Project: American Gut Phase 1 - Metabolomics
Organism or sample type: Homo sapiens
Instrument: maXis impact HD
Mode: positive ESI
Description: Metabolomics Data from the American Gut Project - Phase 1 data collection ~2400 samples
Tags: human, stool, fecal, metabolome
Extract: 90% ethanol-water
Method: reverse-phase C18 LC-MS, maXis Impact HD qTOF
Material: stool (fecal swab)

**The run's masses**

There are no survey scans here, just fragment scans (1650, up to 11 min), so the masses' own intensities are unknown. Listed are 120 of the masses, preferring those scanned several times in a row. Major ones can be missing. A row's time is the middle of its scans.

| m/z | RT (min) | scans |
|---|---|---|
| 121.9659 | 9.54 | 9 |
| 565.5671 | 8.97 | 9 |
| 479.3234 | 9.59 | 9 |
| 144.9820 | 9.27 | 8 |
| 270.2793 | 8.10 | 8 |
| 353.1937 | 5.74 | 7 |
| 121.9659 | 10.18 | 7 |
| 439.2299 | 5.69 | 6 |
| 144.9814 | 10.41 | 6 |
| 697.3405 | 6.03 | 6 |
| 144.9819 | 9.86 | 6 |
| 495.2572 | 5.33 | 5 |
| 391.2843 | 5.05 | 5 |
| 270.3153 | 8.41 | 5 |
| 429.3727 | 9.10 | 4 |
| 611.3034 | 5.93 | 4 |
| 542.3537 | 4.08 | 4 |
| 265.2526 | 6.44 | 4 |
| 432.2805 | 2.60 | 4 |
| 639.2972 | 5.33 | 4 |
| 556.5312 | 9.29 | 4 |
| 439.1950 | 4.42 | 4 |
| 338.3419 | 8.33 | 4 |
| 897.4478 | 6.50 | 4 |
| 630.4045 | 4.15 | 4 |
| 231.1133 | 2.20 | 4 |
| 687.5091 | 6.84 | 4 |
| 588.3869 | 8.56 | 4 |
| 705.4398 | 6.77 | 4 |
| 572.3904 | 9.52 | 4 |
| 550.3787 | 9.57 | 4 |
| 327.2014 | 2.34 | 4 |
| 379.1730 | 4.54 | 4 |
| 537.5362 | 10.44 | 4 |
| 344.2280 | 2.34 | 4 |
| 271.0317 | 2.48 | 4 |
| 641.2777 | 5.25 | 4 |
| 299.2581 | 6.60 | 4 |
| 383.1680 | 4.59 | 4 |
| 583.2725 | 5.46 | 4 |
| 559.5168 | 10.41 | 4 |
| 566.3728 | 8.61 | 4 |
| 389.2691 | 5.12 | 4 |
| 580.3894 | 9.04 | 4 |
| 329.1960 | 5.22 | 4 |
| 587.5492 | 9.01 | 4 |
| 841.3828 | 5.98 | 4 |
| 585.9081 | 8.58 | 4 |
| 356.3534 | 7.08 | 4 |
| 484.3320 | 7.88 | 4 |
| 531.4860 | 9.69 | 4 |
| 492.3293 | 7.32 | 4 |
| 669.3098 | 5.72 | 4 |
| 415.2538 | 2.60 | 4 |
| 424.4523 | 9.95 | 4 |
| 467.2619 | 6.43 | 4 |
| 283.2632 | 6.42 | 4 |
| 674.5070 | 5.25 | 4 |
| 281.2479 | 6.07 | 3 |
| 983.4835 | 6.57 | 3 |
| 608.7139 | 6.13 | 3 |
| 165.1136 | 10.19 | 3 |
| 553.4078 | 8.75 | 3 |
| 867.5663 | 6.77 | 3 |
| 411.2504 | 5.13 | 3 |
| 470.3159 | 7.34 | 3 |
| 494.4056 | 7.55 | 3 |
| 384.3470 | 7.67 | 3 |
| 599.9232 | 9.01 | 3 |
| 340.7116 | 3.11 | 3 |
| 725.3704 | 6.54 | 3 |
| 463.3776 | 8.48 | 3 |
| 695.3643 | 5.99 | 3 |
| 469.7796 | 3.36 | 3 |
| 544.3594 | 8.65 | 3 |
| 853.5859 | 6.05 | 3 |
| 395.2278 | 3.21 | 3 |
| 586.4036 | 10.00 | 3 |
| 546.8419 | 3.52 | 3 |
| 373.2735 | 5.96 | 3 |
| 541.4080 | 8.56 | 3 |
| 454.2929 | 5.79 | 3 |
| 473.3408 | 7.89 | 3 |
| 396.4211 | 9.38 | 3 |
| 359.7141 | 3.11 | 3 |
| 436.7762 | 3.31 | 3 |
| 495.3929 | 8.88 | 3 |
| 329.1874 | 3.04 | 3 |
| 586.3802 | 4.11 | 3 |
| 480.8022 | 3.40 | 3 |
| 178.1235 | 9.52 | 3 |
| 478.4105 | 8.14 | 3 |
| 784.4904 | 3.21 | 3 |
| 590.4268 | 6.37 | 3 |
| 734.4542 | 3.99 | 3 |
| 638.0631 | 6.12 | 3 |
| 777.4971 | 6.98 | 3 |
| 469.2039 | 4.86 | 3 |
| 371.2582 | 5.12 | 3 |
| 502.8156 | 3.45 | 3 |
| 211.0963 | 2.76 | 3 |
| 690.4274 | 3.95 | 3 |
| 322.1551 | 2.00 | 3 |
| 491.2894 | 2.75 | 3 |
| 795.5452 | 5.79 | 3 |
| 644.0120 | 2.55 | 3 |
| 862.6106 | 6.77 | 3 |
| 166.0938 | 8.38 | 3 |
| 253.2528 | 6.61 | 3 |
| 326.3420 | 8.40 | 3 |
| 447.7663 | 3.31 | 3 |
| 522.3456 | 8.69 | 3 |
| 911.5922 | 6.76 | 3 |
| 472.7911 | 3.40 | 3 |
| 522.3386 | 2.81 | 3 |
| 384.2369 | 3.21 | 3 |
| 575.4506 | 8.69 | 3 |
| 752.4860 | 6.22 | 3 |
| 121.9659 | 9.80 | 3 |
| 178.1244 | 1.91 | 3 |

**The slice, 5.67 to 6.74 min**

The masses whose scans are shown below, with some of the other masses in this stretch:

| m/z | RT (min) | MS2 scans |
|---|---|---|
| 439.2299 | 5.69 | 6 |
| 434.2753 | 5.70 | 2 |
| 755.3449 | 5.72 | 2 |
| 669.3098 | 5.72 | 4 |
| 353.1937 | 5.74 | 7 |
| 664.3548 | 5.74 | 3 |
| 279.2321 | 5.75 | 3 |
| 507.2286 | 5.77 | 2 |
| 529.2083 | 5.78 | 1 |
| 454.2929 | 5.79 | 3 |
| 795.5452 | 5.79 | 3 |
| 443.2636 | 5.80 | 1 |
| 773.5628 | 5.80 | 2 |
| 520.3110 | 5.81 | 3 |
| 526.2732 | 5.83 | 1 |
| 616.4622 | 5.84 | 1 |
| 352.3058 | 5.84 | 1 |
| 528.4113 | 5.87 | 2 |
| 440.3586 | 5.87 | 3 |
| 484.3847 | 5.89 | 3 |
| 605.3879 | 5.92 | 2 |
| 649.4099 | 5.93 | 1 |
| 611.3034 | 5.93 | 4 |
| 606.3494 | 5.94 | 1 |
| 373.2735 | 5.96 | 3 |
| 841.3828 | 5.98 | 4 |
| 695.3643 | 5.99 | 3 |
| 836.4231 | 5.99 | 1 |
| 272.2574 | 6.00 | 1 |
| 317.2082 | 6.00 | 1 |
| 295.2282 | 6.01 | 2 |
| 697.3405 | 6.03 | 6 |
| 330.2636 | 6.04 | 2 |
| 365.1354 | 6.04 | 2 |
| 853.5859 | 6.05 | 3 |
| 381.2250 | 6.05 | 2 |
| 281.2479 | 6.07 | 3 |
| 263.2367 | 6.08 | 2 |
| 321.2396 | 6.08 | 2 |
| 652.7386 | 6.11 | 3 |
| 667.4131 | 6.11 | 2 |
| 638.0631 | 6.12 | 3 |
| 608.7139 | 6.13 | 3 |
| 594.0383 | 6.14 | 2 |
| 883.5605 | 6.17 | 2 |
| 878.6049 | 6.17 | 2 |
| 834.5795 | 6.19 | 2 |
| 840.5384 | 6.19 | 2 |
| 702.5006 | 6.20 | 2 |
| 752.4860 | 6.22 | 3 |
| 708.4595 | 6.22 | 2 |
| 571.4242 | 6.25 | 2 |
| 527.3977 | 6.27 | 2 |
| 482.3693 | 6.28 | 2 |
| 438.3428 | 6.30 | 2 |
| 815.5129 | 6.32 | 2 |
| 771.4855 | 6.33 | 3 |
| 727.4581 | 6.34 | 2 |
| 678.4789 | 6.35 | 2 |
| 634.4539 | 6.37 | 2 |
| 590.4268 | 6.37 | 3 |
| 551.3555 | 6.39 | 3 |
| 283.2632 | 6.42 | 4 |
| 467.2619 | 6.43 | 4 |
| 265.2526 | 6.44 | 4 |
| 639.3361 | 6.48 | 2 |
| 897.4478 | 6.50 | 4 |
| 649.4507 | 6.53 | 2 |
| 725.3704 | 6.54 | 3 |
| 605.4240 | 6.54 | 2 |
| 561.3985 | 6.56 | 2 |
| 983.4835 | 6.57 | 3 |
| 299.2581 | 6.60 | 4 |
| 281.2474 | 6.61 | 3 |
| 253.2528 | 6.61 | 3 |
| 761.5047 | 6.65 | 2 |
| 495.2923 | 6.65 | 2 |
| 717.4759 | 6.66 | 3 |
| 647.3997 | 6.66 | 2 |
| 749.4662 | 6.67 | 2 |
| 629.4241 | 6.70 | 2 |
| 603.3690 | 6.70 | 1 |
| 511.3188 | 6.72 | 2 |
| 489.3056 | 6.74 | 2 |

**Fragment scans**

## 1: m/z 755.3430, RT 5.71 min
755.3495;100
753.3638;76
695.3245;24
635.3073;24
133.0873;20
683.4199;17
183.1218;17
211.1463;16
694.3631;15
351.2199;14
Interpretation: Best ion formula, uncertain: C35H56NaO16+. Another ion of the same compound would help confirm this.

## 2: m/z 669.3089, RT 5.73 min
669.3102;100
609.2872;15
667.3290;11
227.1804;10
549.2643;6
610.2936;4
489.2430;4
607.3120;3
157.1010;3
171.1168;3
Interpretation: Best ion formula, uncertain: C31H50NaO14+.
Annotated peaks:
- 669.3102: C31H50NaO14+ precursor
- 609.2872: C29H46NaO12+
- 607.3120: C30H48NaO11+
- 549.2643: C27H42NaO10+
- 489.2430: C25H38NaO8+
- 227.1804: C17H23+
- 171.1168: C13H15+
- 157.1010: C12H13+

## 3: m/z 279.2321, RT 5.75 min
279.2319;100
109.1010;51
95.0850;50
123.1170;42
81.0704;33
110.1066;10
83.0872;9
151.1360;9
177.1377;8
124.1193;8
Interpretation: Likely the lipid FA 18:3 (C18H30O2, [M+H]+).
Annotated peaks:
- 279.2319: C18H31O2+ precursor
- 123.1170: C9H15+
- 109.1010: C8H13+
- 95.0850: C7H11+
- 81.0704: C6H9+

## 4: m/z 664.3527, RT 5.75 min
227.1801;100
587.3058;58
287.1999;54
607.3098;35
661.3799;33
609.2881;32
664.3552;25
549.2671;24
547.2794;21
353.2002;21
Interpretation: Best ion formula, uncertain: C31H54NO14+. Another ion of the same compound would help confirm this.
Annotated peaks:
- 664.3552: C31H54NO14+ precursor
- 587.3058: C29H47O12+
- 549.2671: C29H41O10+
- 547.2794: C29H41NO9+•
- 353.2002: C22H27NO3+•
- 287.1999: C19H27O2+
- 227.1801: C17H23+

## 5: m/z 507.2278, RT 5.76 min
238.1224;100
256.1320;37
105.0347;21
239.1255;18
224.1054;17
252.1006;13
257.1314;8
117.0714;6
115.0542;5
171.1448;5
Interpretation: Tentative: Asperphenamate (C32H30N2O4, [M+H]+), O=C(NC(COC(=O)C(Cc1ccccc1)NC(=O)c1ccccc1)Cc1ccccc1)c1ccccc1, or a close isomer.
Annotated peaks:
- 257.1314: C20H17+
- 256.1320: C16H18NO2+
- 252.1006: C16H14NO2+
- 238.1224: C16H16NO+
- 224.1054: C12H16O4+•

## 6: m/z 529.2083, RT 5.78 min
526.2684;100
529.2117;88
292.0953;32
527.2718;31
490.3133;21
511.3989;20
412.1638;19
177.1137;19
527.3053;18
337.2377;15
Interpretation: Elutes with scan 5, and together they fit one molecule, C32H30N2O4, as [M+H]+ there and [M+Na]+ here. That would make the ion C32H30N2NaO4+.

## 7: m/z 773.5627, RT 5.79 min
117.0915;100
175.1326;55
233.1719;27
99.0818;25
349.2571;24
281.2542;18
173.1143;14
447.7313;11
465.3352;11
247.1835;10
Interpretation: Best ion formula, uncertain: C39H81O14+.
Annotated peaks:
- 349.2571: C18H37O6+
- 175.1326: C9H19O3+
- 117.0915: C6H13O2+
Candidates for C39H80O14 [M+H]+, with the chance of each:
- 0.38 CC(O)COC(C)COC(C)COC(C)COC(C)COC(C)COC(C)COC(C)COC(C)COC(C)COC(C)COC(C)COC(C)CO
- 0.62 other

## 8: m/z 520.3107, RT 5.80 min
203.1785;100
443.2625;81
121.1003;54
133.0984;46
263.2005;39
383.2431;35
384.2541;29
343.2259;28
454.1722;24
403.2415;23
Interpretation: Best ion formula, uncertain: C25H46NO10+. A better scan would help confirm this.
Annotated peaks:
- 443.2625: C23H39O8+
- 384.2541: C24H34NO3+
- 383.2431: C21H35O6+
- 343.2259: C22H31O3+
- 263.2005: C17H27O2+
- 203.1785: C15H23+
- 121.1003: C9H13+

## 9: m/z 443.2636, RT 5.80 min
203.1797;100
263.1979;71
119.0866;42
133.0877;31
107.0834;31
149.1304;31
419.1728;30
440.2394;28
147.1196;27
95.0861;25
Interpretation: Best ion formula, uncertain: C23H39O8+. Much of the strong signal is not assigned to this ion.

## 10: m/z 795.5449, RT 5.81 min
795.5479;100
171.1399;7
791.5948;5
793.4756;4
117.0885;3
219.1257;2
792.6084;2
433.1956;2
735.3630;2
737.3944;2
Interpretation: Best ion formula, uncertain: C39H80NaO14+. Another ion of the same compound would help confirm this.

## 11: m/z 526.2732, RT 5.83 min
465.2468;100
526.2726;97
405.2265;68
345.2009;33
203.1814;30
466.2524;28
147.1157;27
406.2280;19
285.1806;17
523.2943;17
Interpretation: No annotation.

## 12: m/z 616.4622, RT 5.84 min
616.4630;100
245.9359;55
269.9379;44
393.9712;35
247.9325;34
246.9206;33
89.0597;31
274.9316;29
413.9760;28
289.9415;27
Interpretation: Best ion formula, uncertain: C30H66NO11+. Much of the strong signal is not assigned to this ion.

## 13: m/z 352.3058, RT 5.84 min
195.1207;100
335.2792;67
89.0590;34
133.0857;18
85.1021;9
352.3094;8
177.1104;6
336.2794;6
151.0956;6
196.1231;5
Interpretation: Ion formula C18H42NO5+; adduct and structure open. Another ion of the same compound would help confirm this.
Annotated peaks:
- 352.3094: C18H42NO5+ precursor
- 335.2792: C18H39O5+
- 151.0956: C6H15O4+
- 85.1021: C6H13+

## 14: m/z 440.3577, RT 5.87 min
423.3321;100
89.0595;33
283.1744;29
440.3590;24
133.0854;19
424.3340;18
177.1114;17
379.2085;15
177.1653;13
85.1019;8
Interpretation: [M+NH4]+ of C22H46O7; a weak lead is CCCCCCCCCCOCCOCCOCCOCCOCCOCCO or something close to it. Class: Organooxygen compounds.
Annotated peaks:
- 440.3590: C22H50NO7+ precursor
- 423.3321: C22H47O7+
- 283.1744: C12H27O7+
- 177.1114: C8H17O4+
- 89.0595: C4H9O2+
- 85.1019: C6H13+

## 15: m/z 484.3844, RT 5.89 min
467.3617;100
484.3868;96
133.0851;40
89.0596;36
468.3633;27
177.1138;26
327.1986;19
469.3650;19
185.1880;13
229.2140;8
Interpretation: Best ion formula, uncertain: C24H54NO8+. A better scan would help confirm this.

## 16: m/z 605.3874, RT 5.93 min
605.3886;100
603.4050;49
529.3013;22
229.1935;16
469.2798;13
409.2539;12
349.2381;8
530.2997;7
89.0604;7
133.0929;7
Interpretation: Ion formula C29H58NaO11+; adduct and structure open. Another ion of the same compound would help confirm this.

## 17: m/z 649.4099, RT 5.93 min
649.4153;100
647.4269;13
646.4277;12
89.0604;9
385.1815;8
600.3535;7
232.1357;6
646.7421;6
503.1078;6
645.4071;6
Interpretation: Best ion formula, uncertain: C31H62NaO12+. Another ion of the same compound would help confirm this.

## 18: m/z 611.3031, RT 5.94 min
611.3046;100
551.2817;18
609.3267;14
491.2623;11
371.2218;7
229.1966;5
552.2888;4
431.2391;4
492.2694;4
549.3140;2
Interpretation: Best ion formula, uncertain: C29H48NaO12+. A better scan would help confirm this.
Annotated peaks:
- 611.3046: C29H48NaO12+ precursor
- 552.2888: C27H45NaO10+•
- 551.2817: C27H44NaO10+
- 431.2391: C23H36NaO6+

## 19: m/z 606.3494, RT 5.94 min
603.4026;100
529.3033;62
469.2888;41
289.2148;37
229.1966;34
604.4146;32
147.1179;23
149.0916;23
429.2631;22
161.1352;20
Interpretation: Best ion formula, uncertain: C29H52NO12+. A better scan would help confirm this.

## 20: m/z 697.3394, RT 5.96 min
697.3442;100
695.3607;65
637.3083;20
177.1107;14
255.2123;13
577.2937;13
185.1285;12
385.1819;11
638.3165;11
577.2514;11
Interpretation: Best ion formula, uncertain: C33H54NaO14+. A better scan would help confirm this.

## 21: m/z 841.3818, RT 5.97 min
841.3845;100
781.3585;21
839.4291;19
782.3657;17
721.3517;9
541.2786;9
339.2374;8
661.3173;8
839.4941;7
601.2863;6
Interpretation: Best ion formula, uncertain: C39H62NaO18+. Another ion of the same compound would help confirm this.

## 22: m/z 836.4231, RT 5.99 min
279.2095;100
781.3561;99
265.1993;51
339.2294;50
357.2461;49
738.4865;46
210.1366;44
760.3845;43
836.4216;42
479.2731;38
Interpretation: Best ion formula, uncertain: C39H66NO18+. A better scan would help confirm this.
Annotated peaks:
- 836.4216: C39H66NO18+ precursor
- 760.3845: C37H60O16+•
- 357.2461: C26H31N+•
- 279.2095: C21H27+
- 265.1993: C13H29O5+

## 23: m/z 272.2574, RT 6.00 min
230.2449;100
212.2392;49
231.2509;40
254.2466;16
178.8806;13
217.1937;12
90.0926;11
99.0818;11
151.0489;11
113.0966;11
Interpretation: Precursor loses H2O to 254.2466. Fragments with one fitting formula: 113.0966 C7H13O+.

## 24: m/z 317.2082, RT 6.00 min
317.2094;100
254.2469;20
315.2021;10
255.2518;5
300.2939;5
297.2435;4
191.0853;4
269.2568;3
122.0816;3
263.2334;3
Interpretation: Ion formula C18H30NaO3+; adduct and structure open. Another ion of the same compound would help confirm this.

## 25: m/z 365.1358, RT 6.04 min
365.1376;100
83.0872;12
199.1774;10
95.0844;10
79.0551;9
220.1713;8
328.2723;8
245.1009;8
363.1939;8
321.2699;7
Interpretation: Best ion formula, uncertain: C20H22NaO5+. A better scan would help confirm this.

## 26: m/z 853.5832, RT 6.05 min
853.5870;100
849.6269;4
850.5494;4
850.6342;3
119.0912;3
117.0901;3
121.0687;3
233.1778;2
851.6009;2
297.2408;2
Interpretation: Best ion formula, uncertain: C42H86NaO15+. Another ion of the same compound would help confirm this.

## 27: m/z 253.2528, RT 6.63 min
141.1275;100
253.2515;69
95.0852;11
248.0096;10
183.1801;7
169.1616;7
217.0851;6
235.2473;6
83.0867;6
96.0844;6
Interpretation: C17H33O+; most likely C17H32O as [M+H]+. No structure assigned.
Annotated peaks:
- 253.2515: C17H33O+ precursor
- 141.1275: C9H17O+
- 95.0852: C7H11+
Candidates for C17H32O [M+H]+, with the chance of each:
- 0.16 heptadec-16-en-7-one, C=CCCCCCCCCC(=O)CCCCCC
- 0.14 Siphonarienone, CCCC(C)CC(C)CC(C)C=C(C)C(=O)CC
- 0.05 heptadec-6-en-2-one, CCCCCCCCCCC=CCCCC(C)=O
- 0.04 1,16-Heptadecadien-3-one, C=CCCCCCCCCCCCCC(=O)CC
- 0.61 other

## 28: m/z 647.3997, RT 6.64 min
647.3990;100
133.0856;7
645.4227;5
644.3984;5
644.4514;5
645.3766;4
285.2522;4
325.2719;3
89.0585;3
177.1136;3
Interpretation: Best ion formula, uncertain: C33H59O12+.

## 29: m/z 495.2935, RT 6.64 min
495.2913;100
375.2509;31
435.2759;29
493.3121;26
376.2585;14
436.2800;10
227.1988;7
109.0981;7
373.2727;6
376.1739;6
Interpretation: Ion formula C25H44NaO8+; adduct and structure open. A better scan would help confirm this.
Annotated peaks:
- 495.2913: C25H44NaO8+ precursor
- 435.2759: C25H39O6+

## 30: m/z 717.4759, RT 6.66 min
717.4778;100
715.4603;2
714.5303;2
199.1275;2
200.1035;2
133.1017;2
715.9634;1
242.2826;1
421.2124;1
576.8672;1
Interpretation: Best ion formula, uncertain: C38H69O12+. A better scan would help confirm this.

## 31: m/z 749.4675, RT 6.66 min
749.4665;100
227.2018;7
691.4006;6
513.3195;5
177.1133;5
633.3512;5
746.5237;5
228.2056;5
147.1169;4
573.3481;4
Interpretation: Ion formula C36H70NaO14+; adduct and structure open. Another ion of the same compound would help confirm this.

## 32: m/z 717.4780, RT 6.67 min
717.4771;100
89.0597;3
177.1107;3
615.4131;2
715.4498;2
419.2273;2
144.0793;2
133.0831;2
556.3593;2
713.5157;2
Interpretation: Best ion formula, uncertain: C38H69O12+.

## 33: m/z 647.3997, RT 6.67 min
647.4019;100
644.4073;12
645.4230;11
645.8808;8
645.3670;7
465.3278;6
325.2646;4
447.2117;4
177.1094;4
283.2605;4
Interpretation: Unassigned.

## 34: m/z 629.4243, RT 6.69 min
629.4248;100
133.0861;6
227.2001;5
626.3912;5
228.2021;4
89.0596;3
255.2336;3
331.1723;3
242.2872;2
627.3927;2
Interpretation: Best ion formula, uncertain: C34H61O10+. A better scan would help confirm this.

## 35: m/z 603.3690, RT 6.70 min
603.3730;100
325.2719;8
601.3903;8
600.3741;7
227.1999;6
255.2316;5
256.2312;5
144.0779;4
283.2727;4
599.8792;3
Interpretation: Best ion formula, uncertain: C29H56NaO11+. Another ion of the same compound would help confirm this.

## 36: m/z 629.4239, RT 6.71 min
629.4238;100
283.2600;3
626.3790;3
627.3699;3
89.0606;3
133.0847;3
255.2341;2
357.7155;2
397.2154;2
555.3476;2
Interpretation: Best ion formula, uncertain: C34H61O10+. A better scan would help confirm this.

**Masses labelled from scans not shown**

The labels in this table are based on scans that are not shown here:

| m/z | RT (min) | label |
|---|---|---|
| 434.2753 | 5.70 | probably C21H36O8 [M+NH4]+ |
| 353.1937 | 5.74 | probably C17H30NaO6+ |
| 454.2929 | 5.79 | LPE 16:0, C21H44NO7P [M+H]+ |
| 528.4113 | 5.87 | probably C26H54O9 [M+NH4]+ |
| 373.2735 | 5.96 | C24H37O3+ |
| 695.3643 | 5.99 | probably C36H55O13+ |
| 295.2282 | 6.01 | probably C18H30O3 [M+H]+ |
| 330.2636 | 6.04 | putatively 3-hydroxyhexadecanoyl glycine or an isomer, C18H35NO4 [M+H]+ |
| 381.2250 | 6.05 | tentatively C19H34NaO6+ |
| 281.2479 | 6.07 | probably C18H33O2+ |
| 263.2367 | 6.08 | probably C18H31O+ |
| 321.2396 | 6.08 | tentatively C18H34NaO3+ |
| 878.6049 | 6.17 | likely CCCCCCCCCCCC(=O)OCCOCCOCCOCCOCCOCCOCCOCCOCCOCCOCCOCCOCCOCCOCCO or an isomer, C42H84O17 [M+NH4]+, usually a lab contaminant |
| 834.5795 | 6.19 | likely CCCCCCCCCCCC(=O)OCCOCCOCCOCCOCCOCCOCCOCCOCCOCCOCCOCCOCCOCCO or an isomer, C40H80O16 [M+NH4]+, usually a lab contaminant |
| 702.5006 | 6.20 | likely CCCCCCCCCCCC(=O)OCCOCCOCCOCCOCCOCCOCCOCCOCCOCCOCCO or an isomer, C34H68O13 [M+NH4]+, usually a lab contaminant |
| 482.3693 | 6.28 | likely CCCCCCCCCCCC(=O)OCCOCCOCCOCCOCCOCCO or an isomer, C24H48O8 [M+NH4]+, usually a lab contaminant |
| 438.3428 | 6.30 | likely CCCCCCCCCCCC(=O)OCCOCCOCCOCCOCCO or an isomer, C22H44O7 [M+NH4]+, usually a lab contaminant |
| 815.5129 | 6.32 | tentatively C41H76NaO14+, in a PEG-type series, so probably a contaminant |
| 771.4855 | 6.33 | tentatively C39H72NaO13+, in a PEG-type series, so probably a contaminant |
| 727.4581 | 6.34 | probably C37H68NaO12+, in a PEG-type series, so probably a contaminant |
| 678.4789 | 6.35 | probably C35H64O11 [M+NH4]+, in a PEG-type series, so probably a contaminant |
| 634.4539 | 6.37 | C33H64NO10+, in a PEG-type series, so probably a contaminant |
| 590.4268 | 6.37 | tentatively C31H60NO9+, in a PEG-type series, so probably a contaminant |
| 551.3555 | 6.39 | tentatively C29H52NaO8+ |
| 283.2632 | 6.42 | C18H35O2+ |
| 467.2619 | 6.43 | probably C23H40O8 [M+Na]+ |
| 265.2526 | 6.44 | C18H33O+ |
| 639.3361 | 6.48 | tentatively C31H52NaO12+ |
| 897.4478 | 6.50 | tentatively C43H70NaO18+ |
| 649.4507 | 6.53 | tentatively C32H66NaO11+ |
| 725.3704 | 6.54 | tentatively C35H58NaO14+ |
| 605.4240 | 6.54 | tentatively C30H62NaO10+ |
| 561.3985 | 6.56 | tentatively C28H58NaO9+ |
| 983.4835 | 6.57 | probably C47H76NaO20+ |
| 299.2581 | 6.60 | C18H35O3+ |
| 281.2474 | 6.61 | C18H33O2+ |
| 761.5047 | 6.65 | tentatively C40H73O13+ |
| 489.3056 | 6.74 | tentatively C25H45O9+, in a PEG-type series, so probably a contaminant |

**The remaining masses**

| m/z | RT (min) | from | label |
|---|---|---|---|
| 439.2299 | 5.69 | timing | probably [M+Na]+ of the molecule that gives 434.2753 (C21H36O8) |
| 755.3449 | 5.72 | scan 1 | tentatively C35H56NaO16+ |
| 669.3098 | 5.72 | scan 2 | tentatively C31H50NaO14+ |
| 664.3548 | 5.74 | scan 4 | tentatively C31H54NO14+ |
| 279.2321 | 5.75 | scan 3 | likely FA 18:3, C18H30O2 [M+H]+ |
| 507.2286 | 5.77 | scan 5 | tentatively Asperphenamate or an isomer, C32H30N2O4 [M+H]+ |
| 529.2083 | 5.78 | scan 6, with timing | probably [M+Na]+ of the molecule that gives 507.2286 (tentatively Asperphenamate or an isomer) |
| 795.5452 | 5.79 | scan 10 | tentatively C39H80NaO14+ |
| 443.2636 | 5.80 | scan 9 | tentatively C23H39O8+ (the spectrum may be mixed) |
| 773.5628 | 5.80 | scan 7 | tentatively C39H81O14+ |
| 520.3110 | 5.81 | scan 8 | tentatively C25H46NO10+ |
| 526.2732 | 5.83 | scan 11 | unknown |
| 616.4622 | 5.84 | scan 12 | tentatively C30H66NO11+ (the spectrum may be mixed) |
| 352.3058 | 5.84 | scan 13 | probably C18H42NO5+ |
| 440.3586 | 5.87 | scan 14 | tentatively CCCCCCCCCCOCCOCCOCCOCCOCCOCCO or an isomer, C22H46O7 [M+NH4]+, usually a lab contaminant |
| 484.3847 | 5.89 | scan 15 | tentatively C24H54NO8+ |
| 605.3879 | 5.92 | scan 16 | probably C29H58NaO11+ |
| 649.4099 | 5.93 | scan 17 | tentatively C31H62NaO12+ |
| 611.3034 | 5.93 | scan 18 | tentatively C29H48NaO12+ |
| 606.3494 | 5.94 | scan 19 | tentatively C29H52NO12+ |
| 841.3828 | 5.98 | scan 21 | tentatively C39H62NaO18+ |
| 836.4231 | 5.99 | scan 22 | tentatively C39H66NO18+ |
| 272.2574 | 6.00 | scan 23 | unknown |
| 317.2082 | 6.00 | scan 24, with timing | probably [M+Na]+ of the molecule that gives 295.2282 (C18H30O3) |
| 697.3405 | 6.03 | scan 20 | tentatively C33H54NaO14+ |
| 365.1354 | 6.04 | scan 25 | tentatively C20H22NaO5+ |
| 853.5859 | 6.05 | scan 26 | tentatively C42H86NaO15+ |
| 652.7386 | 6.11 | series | likely an ethoxylated polymer, in a series with steps of C2H4O |
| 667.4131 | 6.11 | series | likely an ethoxylated polymer, in a series with steps of C2H4O |
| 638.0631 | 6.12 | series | likely an ethoxylated polymer, in a series with steps of C2H4O |
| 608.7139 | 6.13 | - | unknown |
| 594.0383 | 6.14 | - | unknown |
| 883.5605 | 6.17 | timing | probably [M+Na]+ of the molecule that gives 878.6049 (C42H84O17), usually a lab contaminant |
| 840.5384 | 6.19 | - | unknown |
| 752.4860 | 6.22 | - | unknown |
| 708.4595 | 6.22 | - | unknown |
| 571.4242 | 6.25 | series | likely an ethoxylated polymer, in a series with steps of C2H4O |
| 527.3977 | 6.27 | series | likely an ethoxylated polymer, in a series with steps of C2H4O |
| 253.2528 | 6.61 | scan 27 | probably C17H32O [M+H]+ |
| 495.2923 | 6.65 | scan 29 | probably C25H44NaO8+ |
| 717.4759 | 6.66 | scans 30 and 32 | tentatively C38H69O12+ |
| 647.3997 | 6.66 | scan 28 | tentatively C33H59O12+ |
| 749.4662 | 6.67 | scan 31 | probably C36H70NaO14+, in a PEG-type series, so probably a contaminant |
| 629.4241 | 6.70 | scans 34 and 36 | tentatively C34H61O10+ |
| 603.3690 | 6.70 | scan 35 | tentatively C29H56NaO11+ |
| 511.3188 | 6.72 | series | likely an ethoxylated polymer, in a series with steps of C2H4O |

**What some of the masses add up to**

- At 5.70 min, 2 masses probably come from one molecule, C21H36O8: 434.2753 [M+NH4]+ and 439.2299 [M+Na]+.
- At 5.77 min, 2 masses probably come from one molecule, tentatively Asperphenamate or an isomer (C32H30N2O4): 507.2286 [M+H]+ and 529.2083 [M+Na]+.
- At 6.01 min, 2 masses probably come from one molecule, C18H30O3: 295.2282 [M+H]+ and 317.2082 [M+Na]+.
- At 6.17 min, 2 masses probably come from one molecule, likely CCCCCCCCCCCC(=O)OCCOCCOCCOCCOCCOCCOCCOCCOCCOCCOCCOCCOCCOCCOCCO or an isomer (C42H84O17), usually a lab contaminant: 878.6049 [M+NH4]+ and 883.5605 [M+Na]+.